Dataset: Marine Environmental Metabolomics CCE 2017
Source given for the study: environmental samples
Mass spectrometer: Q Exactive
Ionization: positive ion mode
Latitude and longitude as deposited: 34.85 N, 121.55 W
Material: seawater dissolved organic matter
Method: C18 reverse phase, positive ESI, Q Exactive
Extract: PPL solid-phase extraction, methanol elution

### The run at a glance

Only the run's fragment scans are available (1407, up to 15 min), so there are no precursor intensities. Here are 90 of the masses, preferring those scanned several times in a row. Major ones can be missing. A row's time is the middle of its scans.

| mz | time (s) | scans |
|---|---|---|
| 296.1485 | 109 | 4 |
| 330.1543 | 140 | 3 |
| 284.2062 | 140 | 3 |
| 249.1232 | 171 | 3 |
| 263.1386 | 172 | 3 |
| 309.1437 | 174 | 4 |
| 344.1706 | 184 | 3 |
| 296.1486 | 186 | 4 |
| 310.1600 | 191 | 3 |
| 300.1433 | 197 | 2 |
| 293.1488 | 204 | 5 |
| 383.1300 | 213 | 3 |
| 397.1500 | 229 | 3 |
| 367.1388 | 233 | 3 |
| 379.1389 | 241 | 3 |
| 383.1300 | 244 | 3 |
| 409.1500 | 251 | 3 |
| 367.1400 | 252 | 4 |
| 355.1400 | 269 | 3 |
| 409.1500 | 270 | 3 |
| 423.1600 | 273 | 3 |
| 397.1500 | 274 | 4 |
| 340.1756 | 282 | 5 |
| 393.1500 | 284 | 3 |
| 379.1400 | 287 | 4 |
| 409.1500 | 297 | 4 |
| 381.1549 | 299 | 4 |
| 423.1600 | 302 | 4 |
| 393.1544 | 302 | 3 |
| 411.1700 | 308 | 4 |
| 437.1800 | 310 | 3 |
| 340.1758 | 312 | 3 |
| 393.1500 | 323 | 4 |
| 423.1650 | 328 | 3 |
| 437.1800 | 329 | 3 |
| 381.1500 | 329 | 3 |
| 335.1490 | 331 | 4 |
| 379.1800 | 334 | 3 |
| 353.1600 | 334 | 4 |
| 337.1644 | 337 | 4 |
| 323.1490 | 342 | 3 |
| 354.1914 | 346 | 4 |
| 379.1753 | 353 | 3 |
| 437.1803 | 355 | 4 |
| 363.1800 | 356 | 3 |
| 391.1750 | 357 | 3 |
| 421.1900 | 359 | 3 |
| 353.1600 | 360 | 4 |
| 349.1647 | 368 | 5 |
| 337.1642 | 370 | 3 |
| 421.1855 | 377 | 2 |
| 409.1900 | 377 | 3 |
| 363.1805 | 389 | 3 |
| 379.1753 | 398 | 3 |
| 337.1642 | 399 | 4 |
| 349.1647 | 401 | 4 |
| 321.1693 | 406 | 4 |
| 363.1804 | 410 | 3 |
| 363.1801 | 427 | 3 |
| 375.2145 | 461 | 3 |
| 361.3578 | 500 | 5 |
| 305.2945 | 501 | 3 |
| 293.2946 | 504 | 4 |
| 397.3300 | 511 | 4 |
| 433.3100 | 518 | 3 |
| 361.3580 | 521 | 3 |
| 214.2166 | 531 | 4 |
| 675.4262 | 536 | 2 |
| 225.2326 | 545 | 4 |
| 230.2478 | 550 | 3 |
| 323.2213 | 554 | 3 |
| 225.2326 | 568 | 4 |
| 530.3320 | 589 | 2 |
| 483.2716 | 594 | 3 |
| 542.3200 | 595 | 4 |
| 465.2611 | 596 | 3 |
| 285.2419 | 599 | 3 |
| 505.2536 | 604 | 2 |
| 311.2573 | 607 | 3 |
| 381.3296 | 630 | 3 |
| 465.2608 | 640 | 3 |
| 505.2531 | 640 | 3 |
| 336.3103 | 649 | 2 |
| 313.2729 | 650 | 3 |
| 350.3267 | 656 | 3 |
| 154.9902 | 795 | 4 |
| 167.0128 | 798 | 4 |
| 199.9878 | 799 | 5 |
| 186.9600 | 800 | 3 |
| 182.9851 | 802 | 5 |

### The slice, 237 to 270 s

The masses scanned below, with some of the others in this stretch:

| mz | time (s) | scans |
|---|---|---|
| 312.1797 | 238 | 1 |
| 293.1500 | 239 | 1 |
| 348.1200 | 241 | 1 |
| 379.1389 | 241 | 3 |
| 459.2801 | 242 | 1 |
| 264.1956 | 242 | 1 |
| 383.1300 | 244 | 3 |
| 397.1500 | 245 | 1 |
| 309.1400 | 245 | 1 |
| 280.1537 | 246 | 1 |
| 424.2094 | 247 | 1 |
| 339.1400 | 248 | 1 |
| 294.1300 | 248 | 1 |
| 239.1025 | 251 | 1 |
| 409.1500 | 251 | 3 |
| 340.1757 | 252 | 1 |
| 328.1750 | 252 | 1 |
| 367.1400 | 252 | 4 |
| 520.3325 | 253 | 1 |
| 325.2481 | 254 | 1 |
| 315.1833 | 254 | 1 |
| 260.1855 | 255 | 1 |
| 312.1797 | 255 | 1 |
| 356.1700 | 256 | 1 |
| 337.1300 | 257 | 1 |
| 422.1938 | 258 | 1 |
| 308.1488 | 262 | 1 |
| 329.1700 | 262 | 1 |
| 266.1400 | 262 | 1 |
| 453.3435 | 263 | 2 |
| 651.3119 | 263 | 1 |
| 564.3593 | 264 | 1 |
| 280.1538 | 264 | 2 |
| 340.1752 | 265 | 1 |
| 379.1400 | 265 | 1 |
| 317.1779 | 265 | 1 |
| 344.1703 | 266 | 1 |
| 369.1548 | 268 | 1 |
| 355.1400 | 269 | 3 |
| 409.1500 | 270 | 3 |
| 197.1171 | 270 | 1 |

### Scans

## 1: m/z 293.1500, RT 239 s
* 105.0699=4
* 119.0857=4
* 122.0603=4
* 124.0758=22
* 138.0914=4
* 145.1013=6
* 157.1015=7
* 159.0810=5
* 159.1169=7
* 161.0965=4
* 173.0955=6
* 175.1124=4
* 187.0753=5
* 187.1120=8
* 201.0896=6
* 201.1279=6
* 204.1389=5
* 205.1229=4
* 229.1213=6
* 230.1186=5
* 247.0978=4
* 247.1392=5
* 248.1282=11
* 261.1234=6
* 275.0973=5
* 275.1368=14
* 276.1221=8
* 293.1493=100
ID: Likely formula C15H20N2O4 ([M+H]+, ion C15H21N2O4+). Confidence 0.85.
Fragment ions:
- m/z 105.0699 C8H9+
- m/z 119.0857 C9H11+
- m/z 122.0603 C7H8NO+
- m/z 124.0758 C7H10NO+
- m/z 138.0914 C8H12NO+
- m/z 157.1015 C12H13+
- m/z 159.0810 C11H11O+
- m/z 159.1169 C12H15+
- m/z 161.0965 C11H13O+
- m/z 173.0955 C12H13O+
- m/z 175.1124 C12H15O+
- m/z 187.0753 C12H11O2+
- m/z 187.1120 C13H15O+
- m/z 201.1279 C14H17O+
- m/z 204.1389 C13H18NO+
- m/z 205.1229 C13H17O2+
- m/z 230.1186 C14H16NO2+
- m/z 248.1282 C14H18NO3+
- m/z 261.1234 C14H17N2O3+
- m/z 276.1221 C15H18NO4+
- m/z 293.1493 precursor

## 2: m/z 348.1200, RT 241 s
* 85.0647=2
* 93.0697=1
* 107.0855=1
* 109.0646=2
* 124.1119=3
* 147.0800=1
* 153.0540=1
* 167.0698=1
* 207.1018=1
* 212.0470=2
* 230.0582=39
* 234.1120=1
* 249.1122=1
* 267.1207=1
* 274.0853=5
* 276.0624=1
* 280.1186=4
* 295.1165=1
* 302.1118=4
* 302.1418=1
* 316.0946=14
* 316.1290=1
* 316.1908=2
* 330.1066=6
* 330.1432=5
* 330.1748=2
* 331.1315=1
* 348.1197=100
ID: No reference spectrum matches. Candidate ion formulas, none certain: C19H19NNaO4+, score 0.10. Mass differences fit CH4O to 316.0946. Low-mass fragments fit 124.1119 C8H14N+, 109.0646 C7H9O+, 85.0647 C5H9O+.

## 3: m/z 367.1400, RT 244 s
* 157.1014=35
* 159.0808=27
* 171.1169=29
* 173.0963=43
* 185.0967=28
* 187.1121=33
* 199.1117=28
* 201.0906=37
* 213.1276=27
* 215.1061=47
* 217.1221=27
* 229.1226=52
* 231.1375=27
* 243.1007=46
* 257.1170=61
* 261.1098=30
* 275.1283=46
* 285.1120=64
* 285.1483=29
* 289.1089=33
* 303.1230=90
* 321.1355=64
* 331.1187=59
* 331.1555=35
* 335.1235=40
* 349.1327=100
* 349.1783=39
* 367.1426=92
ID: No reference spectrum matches. Formula: undetermined. Mass differences fit 2 H2O to 331.1187, CH2O2 to 321.1355. Low-mass fragments fit 171.1169 C13H15+, 157.1014 C12H13+.

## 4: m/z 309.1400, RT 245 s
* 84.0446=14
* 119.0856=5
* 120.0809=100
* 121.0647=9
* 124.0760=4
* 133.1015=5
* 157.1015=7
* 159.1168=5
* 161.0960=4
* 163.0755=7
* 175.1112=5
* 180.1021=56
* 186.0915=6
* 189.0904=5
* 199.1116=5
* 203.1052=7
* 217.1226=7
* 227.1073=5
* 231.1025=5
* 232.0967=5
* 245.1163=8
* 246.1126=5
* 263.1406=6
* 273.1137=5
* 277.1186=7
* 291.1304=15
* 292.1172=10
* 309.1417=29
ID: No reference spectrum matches. Formula: undetermined. Mass differences fit H2O to 291.1304. Low-mass fragments fit 157.1015 C12H13+, 121.0647 C8H9O+, 120.0809 C8H10N+, 84.0446 C4H6NO+. Possible markers: 120.0809 (phenylalanine immonium).

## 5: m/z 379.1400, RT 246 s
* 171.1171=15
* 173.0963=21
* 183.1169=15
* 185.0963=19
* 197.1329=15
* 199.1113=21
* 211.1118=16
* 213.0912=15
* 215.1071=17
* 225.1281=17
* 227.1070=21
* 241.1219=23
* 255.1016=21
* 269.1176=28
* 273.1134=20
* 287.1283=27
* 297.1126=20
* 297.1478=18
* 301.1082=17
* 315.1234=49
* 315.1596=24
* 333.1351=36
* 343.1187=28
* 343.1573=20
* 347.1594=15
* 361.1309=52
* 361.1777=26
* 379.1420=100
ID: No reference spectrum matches. Candidate ion formulas, none certain: C20H19N4O4+, score 0.54. If right, neutral C20H18N4O4, [M+H]+. If C20H19N4O4+: assigned product ions: 361.1309 C20H17N4O3+, 343.1187 C20H15N4O2+, 333.1351 C19H17N4O2+, 315.1234 C19H15N4O+, 301.1082 C18H13N4O+, 269.1176 C17H17O3+, 255.1016 C16H15O3+, 241.1219 C16H17O2+, 227.1070 C15H15O2+, 225.1281 C16H17O+, 215.1071 C14H15O2+, 213.0912 C14H13O2+, 211.1118 C15H15O+, 199.1113 C14H15O+, 185.0963 C13H13O+, 183.1169 C14H15+, 173.0963 C12H13O+, 171.1171 C13H15+. Mass differences fit H2O to 361.1309, 2 H2O to 343.1187, CH2O2 to 333.1351, CH2O2 + H2O to 315.1234.

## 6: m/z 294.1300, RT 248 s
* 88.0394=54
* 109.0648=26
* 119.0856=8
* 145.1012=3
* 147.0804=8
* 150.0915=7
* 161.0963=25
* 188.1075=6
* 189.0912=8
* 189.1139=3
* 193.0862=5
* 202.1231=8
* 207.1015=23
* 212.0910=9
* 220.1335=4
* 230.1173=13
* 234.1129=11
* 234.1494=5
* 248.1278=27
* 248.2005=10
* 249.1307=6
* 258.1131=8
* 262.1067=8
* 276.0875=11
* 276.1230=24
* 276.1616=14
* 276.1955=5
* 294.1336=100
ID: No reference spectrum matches. Formula: undetermined. Low-mass fragments fit 150.0915 C9H12NO+, 119.0856 C9H11+, 109.0648 C7H9O+, 88.0394 C3H6NO2+.

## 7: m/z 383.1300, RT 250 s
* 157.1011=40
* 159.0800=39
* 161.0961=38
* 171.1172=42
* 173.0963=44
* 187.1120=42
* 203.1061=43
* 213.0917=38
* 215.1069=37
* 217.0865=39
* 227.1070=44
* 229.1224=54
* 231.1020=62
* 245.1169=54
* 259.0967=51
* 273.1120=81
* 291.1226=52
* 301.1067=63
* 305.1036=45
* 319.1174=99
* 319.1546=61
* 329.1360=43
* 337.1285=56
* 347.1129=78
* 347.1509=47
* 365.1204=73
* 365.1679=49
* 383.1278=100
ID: Likely calcium adduct ion: CaC18H28O4Cl+. Confidence 0.62.

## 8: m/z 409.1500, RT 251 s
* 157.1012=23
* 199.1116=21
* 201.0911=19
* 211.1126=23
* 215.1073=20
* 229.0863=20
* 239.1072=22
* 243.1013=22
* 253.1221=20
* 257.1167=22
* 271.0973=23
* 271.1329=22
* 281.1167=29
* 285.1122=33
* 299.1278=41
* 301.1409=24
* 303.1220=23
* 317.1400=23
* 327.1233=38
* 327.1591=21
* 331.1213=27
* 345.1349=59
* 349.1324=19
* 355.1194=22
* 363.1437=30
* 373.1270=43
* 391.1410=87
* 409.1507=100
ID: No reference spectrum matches. Formula: undetermined. Mass differences fit CH2O2 to 363.1437, 3 H2O to 355.1194, CH2O2 + H2O to 345.1349, C6H12O6 to 229.0863. Low-mass fragments fit 157.1012 C12H13+.

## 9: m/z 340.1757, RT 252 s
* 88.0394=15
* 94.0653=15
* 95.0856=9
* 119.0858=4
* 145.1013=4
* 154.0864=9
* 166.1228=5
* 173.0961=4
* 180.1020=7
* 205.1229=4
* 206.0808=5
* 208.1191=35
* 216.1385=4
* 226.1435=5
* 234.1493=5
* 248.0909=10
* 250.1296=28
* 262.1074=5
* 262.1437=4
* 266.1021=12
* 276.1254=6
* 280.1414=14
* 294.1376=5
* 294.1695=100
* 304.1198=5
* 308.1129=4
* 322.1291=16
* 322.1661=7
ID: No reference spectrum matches. Formula: undetermined. Mass differences fit CH2O2 to 294.1695. Low-mass fragments fit 154.0864 C8H12NO2+, 95.0856 C7H11+, 94.0653 C6H8N+, 88.0394 C3H6NO2+.

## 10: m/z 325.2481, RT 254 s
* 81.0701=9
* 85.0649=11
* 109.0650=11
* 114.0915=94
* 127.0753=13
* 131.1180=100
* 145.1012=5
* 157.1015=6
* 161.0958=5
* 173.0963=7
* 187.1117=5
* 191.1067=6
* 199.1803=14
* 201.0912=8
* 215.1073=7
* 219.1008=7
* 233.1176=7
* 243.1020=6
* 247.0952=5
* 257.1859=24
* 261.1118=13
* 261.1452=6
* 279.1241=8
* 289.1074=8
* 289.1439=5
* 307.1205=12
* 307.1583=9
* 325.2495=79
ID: The ion is C18H33N2O3+. Confidence 1.00.
Fragment ions:
- m/z 81.0701 C6H9+
- m/z 85.0649 C5H9O+
- m/z 109.0650 C7H9O+
- m/z 114.0915 C6H12NO+
- m/z 127.0753 C7H11O2+
- m/z 131.1180 C6H15N2O+
- m/z 157.1015 C12H13+
- m/z 161.0958 C11H13O+
- m/z 173.0963 C12H13O+
- m/z 199.1803 C11H23N2O+
- m/z 257.1859 C13H25N2O3+
- m/z 325.2495 precursor

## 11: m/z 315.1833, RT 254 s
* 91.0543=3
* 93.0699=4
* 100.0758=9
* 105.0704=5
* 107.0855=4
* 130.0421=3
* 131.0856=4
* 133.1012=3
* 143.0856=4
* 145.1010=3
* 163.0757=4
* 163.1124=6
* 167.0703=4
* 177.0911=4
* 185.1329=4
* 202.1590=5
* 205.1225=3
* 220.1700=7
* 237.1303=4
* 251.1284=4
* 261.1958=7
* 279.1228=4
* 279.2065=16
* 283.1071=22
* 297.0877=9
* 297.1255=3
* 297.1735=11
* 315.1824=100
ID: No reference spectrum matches. Formula: undetermined. Mass differences fit H2O to 297.1735, HCl to 279.2065. Low-mass fragments fit 163.1124 C11H15O+, 143.0856 C11H11+, 133.1012 C10H13+, 131.0856 C10H11+, 107.0855 C8H11+, 105.0704 C8H9+, 100.0758 C5H10NO+, 93.0699 C7H9+, 91.0543 C7H7+. Possible markers: 91.0543 (benzyl or tropylium).

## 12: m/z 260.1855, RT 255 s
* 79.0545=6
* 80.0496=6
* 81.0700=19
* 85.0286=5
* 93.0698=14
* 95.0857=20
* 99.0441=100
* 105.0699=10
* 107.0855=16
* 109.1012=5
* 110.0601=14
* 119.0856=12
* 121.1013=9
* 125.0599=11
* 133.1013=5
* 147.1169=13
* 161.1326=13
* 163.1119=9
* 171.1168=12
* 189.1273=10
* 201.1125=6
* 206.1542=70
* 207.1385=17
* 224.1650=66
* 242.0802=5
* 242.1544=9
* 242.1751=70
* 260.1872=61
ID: The ion is C13H26NO4+. Confidence 0.99.
Fragment ions:
- m/z 79.0545 C6H7+
- m/z 80.0496 C5H6N+
- m/z 81.0700 C6H9+
- m/z 85.0286 C4H5O2+
- m/z 93.0698 C7H9+
- m/z 95.0857 C7H11+
- m/z 99.0441 C5H7O2+
- m/z 105.0699 C8H9+
- m/z 107.0855 C8H11+
- m/z 109.1012 C8H13+
- m/z 110.0601 C6H8NO+
- m/z 119.0856 C9H11+
- m/z 121.1013 C9H13+
- m/z 125.0599 C7H9O2+
- m/z 133.1013 C10H13+
- m/z 147.1169 C11H15+
- m/z 161.1326 C12H17+
- m/z 163.1119 C11H15O+
- m/z 171.1168 C13H15+
- m/z 189.1273 C13H17O+
- m/z 201.1125 C10H17O4+
- m/z 206.1542 C13H20NO+
- m/z 207.1385 C13H19O2+
- m/z 224.1650 C13H22NO2+
- m/z 242.1751 C13H24NO3+
- m/z 260.1872 precursor

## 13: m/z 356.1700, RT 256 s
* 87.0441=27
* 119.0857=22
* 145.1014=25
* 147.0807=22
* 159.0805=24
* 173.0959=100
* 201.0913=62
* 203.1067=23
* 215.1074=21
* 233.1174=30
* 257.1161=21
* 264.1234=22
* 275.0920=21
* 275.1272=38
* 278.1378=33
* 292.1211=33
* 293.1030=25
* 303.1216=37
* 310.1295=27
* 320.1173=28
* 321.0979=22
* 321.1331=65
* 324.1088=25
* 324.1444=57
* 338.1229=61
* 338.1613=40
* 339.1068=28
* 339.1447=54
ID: The ion is C17H26NO7+. Confidence 0.99.
Fragment ions:
- m/z 87.0441 C4H7O2+
- m/z 119.0857 C9H11+
- m/z 147.0807 C10H11O+
- m/z 159.0805 C11H11O+
- m/z 173.0959 C12H13O+
- m/z 203.1067 C13H15O2+
- m/z 215.1074 C14H15O2+
- m/z 233.1174 C14H17O3+
- m/z 264.1234 C14H18NO4+
- m/z 275.0920 C15H15O5+
- m/z 275.1272 C16H19O4+
- m/z 278.1378 C15H20NO4+
- m/z 293.1030 C15H17O6+
- m/z 303.1216 C17H19O5+
- m/z 310.1295 C15H20NO6+
- m/z 321.1331 C17H21O6+
- m/z 324.1444 C16H22NO6+
- m/z 338.1613 C17H24NO6+
- m/z 339.1447 C17H23O7+

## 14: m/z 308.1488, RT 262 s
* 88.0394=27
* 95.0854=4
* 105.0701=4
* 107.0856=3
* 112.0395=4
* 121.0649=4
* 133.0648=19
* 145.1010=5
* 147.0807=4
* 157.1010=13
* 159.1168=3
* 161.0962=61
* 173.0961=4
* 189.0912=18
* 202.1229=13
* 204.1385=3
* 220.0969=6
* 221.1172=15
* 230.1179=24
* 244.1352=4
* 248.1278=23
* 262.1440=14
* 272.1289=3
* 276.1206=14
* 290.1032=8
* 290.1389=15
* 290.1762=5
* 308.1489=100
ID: The ion is C16H22NO5+. Confidence 0.98.
Fragment ions:
- m/z 88.0394 C3H6NO2+
- m/z 95.0854 C7H11+
- m/z 105.0701 C8H9+
- m/z 107.0856 C8H11+
- m/z 112.0395 C5H6NO2+
- m/z 121.0649 C8H9O+
- m/z 133.0648 C9H9O+
- m/z 147.0807 C10H11O+
- m/z 157.1010 C12H13+
- m/z 159.1168 C12H15+
- m/z 161.0962 C11H13O+
- m/z 173.0961 C12H13O+
- m/z 189.0912 C12H13O2+
- m/z 202.1229 C13H16NO+
- m/z 204.1385 C13H18NO+
- m/z 220.0969 C12H14NO3+
- m/z 221.1172 C13H17O3+
- m/z 230.1179 C14H16NO2+
- m/z 248.1278 C14H18NO3+
- m/z 262.1440 C15H20NO3+
- m/z 272.1289 C16H18NO3+
- m/z 290.1389 C16H20NO4+
- m/z 308.1489 precursor

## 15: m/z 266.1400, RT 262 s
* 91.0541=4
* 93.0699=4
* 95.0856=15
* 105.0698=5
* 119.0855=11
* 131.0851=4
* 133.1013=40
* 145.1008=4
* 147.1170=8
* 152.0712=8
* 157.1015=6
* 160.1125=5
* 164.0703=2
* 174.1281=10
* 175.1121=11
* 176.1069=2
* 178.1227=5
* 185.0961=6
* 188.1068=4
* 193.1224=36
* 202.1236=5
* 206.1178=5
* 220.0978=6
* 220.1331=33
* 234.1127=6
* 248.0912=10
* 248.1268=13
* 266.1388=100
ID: The ion is C14H20NO4+. Confidence 0.99.
Fragment ions:
- m/z 91.0541 C7H7+
- m/z 93.0699 C7H9+
- m/z 95.0856 C7H11+
- m/z 105.0698 C8H9+
- m/z 119.0855 C9H11+
- m/z 131.0851 C10H11+
- m/z 133.1013 C10H13+
- m/z 147.1170 C11H15+
- m/z 152.0712 C8H10NO2+
- m/z 157.1015 C12H13+
- m/z 160.1125 C11H14N+
- m/z 164.0703 C9H10NO2+
- m/z 174.1281 C12H16N+
- m/z 175.1121 C12H15O+
- m/z 176.1069 C11H14NO+
- m/z 178.1227 C11H16NO+
- m/z 185.0961 C13H13O+
- m/z 188.1068 C12H14NO+
- m/z 193.1224 C12H17O2+
- m/z 202.1236 C13H16NO+
- m/z 206.1178 C12H16NO2+
- m/z 220.0978 C12H14NO3+
- m/z 220.1331 C13H18NO2+
- m/z 234.1127 C13H16NO3+
- m/z 266.1388 precursor

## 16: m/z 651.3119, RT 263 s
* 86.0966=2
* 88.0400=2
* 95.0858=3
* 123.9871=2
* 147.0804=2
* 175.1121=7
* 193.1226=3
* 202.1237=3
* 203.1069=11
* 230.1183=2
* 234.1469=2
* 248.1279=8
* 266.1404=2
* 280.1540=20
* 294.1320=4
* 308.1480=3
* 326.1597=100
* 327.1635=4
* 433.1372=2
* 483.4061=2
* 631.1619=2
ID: Likely formula C16H23NO6 ([2M+H]+, ion C32H47N2O12+). Another ion of the same compound would help confirm this. Confidence 0.80.
Fragment ions:
- m/z 175.1121 C12H15O+
- m/z 203.1069 C13H15O2+
- m/z 248.1279 C14H18NO3+
- m/z 280.1540 C15H22NO4+
- m/z 326.1597 C16H24NO6+

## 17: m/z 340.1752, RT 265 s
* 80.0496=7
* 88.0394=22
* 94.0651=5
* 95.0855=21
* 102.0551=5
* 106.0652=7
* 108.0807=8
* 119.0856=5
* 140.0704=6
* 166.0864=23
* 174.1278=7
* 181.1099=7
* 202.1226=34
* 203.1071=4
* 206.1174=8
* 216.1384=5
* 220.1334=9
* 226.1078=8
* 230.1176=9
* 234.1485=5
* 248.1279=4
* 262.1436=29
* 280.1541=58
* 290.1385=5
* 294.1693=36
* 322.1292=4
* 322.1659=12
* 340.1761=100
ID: Likely formula C17H25NO6 ([M+H]+, ion C17H26NO6+). Confidence 0.87.
Fragment ions:
- m/z 80.0496 C5H6N+
- m/z 88.0394 C3H6NO2+
- m/z 94.0651 C6H8N+
- m/z 95.0855 C7H11+
- m/z 102.0551 C4H8NO2+
- m/z 106.0652 C7H8N+
- m/z 108.0807 C7H10N+
- m/z 119.0856 C9H11+
- m/z 140.0704 C7H10NO2+
- m/z 166.0864 C9H12NO2+
- m/z 174.1278 C12H16N+
- m/z 181.1099 C10H15NO2+•
- m/z 202.1226 C13H16NO+
- m/z 203.1071 C13H15O2+
- m/z 206.1174 C12H16NO2+
- m/z 216.1384 C14H18NO+
- m/z 220.1334 C13H18NO2+
- m/z 226.1078 C11H16NO4+
- m/z 230.1176 C14H16NO2+
- m/z 234.1485 C14H20NO2+
- m/z 248.1279 C14H18NO3+
- m/z 262.1436 C15H20NO3+
- m/z 280.1541 C15H22NO4+
- m/z 290.1385 C16H20NO4+
- m/z 294.1693 C16H24NO4+
- m/z 322.1659 C17H24NO5+
- m/z 340.1761 precursor

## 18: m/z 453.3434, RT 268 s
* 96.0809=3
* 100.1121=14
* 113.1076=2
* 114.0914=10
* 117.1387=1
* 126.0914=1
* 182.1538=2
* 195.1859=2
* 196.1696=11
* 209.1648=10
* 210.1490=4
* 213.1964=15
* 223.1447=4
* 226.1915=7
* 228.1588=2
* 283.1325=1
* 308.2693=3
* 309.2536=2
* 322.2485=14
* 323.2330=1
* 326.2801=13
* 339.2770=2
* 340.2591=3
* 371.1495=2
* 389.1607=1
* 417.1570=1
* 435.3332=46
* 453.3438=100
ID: Likely formula C24H44N4O4 ([M+H]+, ion C24H45N4O4+). Confidence 0.98.
Fragment ions:
- m/z 96.0809 C6H10N+
- m/z 100.1121 C6H14N+
- m/z 114.0914 C6H12NO+
- m/z 196.1696 C12H22NO+
- m/z 209.1648 C12H21N2O+
- m/z 210.1490 C12H20NO2+
- m/z 213.1964 C12H25N2O+
- m/z 223.1447 C12H19N2O2+
- m/z 226.1915 C12H24N3O+
- m/z 308.2693 C18H34N3O+
- m/z 309.2536 C18H33N2O2+
- m/z 322.2485 C18H32N3O2+
- m/z 326.2801 C18H36N3O2+
- m/z 340.2591 C18H34N3O3+
- m/z 435.3332 C24H43N4O3+
- m/z 453.3438 precursor
Chance of each structure for C24H44N4O4 [M+H]+:
- O=C1CCCCCNC(=O)CCCCCNC(=O)CCCCC(=O)NCCCCCCN1 (in silico) (0.09)
- O=C1CCCCC(=O)NCCCCCCNC(=O)CCCCC(=O)NCCCCCCN1 (0.08)
- O=C1CCCCCNC(=O)CCCCCNC(=O)CCCCCNC(=O)CCCCCN1 (0.06)
- other (0.77)

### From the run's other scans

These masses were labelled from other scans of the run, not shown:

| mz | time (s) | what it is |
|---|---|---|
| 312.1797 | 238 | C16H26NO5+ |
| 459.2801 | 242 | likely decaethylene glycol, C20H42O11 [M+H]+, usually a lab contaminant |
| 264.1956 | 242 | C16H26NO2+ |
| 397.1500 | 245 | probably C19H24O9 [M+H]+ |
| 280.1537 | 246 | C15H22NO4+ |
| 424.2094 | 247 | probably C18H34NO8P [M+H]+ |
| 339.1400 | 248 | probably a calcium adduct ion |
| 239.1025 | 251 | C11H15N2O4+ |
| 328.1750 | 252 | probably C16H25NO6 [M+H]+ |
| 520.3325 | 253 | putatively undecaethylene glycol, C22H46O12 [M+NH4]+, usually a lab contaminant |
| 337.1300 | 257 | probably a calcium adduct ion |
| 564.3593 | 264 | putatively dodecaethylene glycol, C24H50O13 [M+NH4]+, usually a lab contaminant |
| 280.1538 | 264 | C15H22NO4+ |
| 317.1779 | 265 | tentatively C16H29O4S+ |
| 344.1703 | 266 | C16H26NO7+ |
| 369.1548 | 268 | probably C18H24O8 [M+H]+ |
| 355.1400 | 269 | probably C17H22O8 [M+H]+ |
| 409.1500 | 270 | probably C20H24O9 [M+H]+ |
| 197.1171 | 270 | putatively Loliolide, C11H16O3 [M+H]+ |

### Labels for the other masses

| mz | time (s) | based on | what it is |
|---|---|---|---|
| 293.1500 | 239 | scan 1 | probably C15H20N2O4 [M+H]+ |
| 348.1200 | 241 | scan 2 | unlabelled |
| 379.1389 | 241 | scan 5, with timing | probably [M+H-H2O]+ of the molecule that gives 397.1500 (C19H24O9) |
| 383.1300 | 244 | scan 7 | probably a calcium adduct ion |
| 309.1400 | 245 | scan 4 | unlabelled |
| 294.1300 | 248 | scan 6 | unlabelled |
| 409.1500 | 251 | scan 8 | unlabelled |
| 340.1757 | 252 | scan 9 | unlabelled |
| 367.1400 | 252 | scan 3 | unlabelled |
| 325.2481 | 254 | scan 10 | C18H33N2O3+ |
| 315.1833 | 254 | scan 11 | unlabelled |
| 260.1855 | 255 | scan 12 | C13H26NO4+ |
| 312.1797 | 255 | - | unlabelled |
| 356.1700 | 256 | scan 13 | C17H26NO7+ |
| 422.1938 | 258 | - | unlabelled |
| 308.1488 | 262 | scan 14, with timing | probably [M+H-H2O]+ of the molecule that gives 651.3119 (C16H23NO6) |
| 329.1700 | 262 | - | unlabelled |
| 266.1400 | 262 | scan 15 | C14H20NO4+ |
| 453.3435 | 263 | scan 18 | probably C24H44N4O4 [M+H]+ |
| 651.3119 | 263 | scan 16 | probably C16H23NO6 [2M+H]+ |
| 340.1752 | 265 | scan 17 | probably C17H25NO6 [M+H]+ |
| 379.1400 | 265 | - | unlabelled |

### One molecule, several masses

- At 245 s, 2 masses probably come from one molecule, C19H24O9: 397.1500 [M+H]+ and 379.1389 [M+H-H2O]+.
- At 263 s, 2 masses probably come from one molecule, C16H23NO6: 651.3119 [2M+H]+ and 308.1488 [M+H-H2O]+.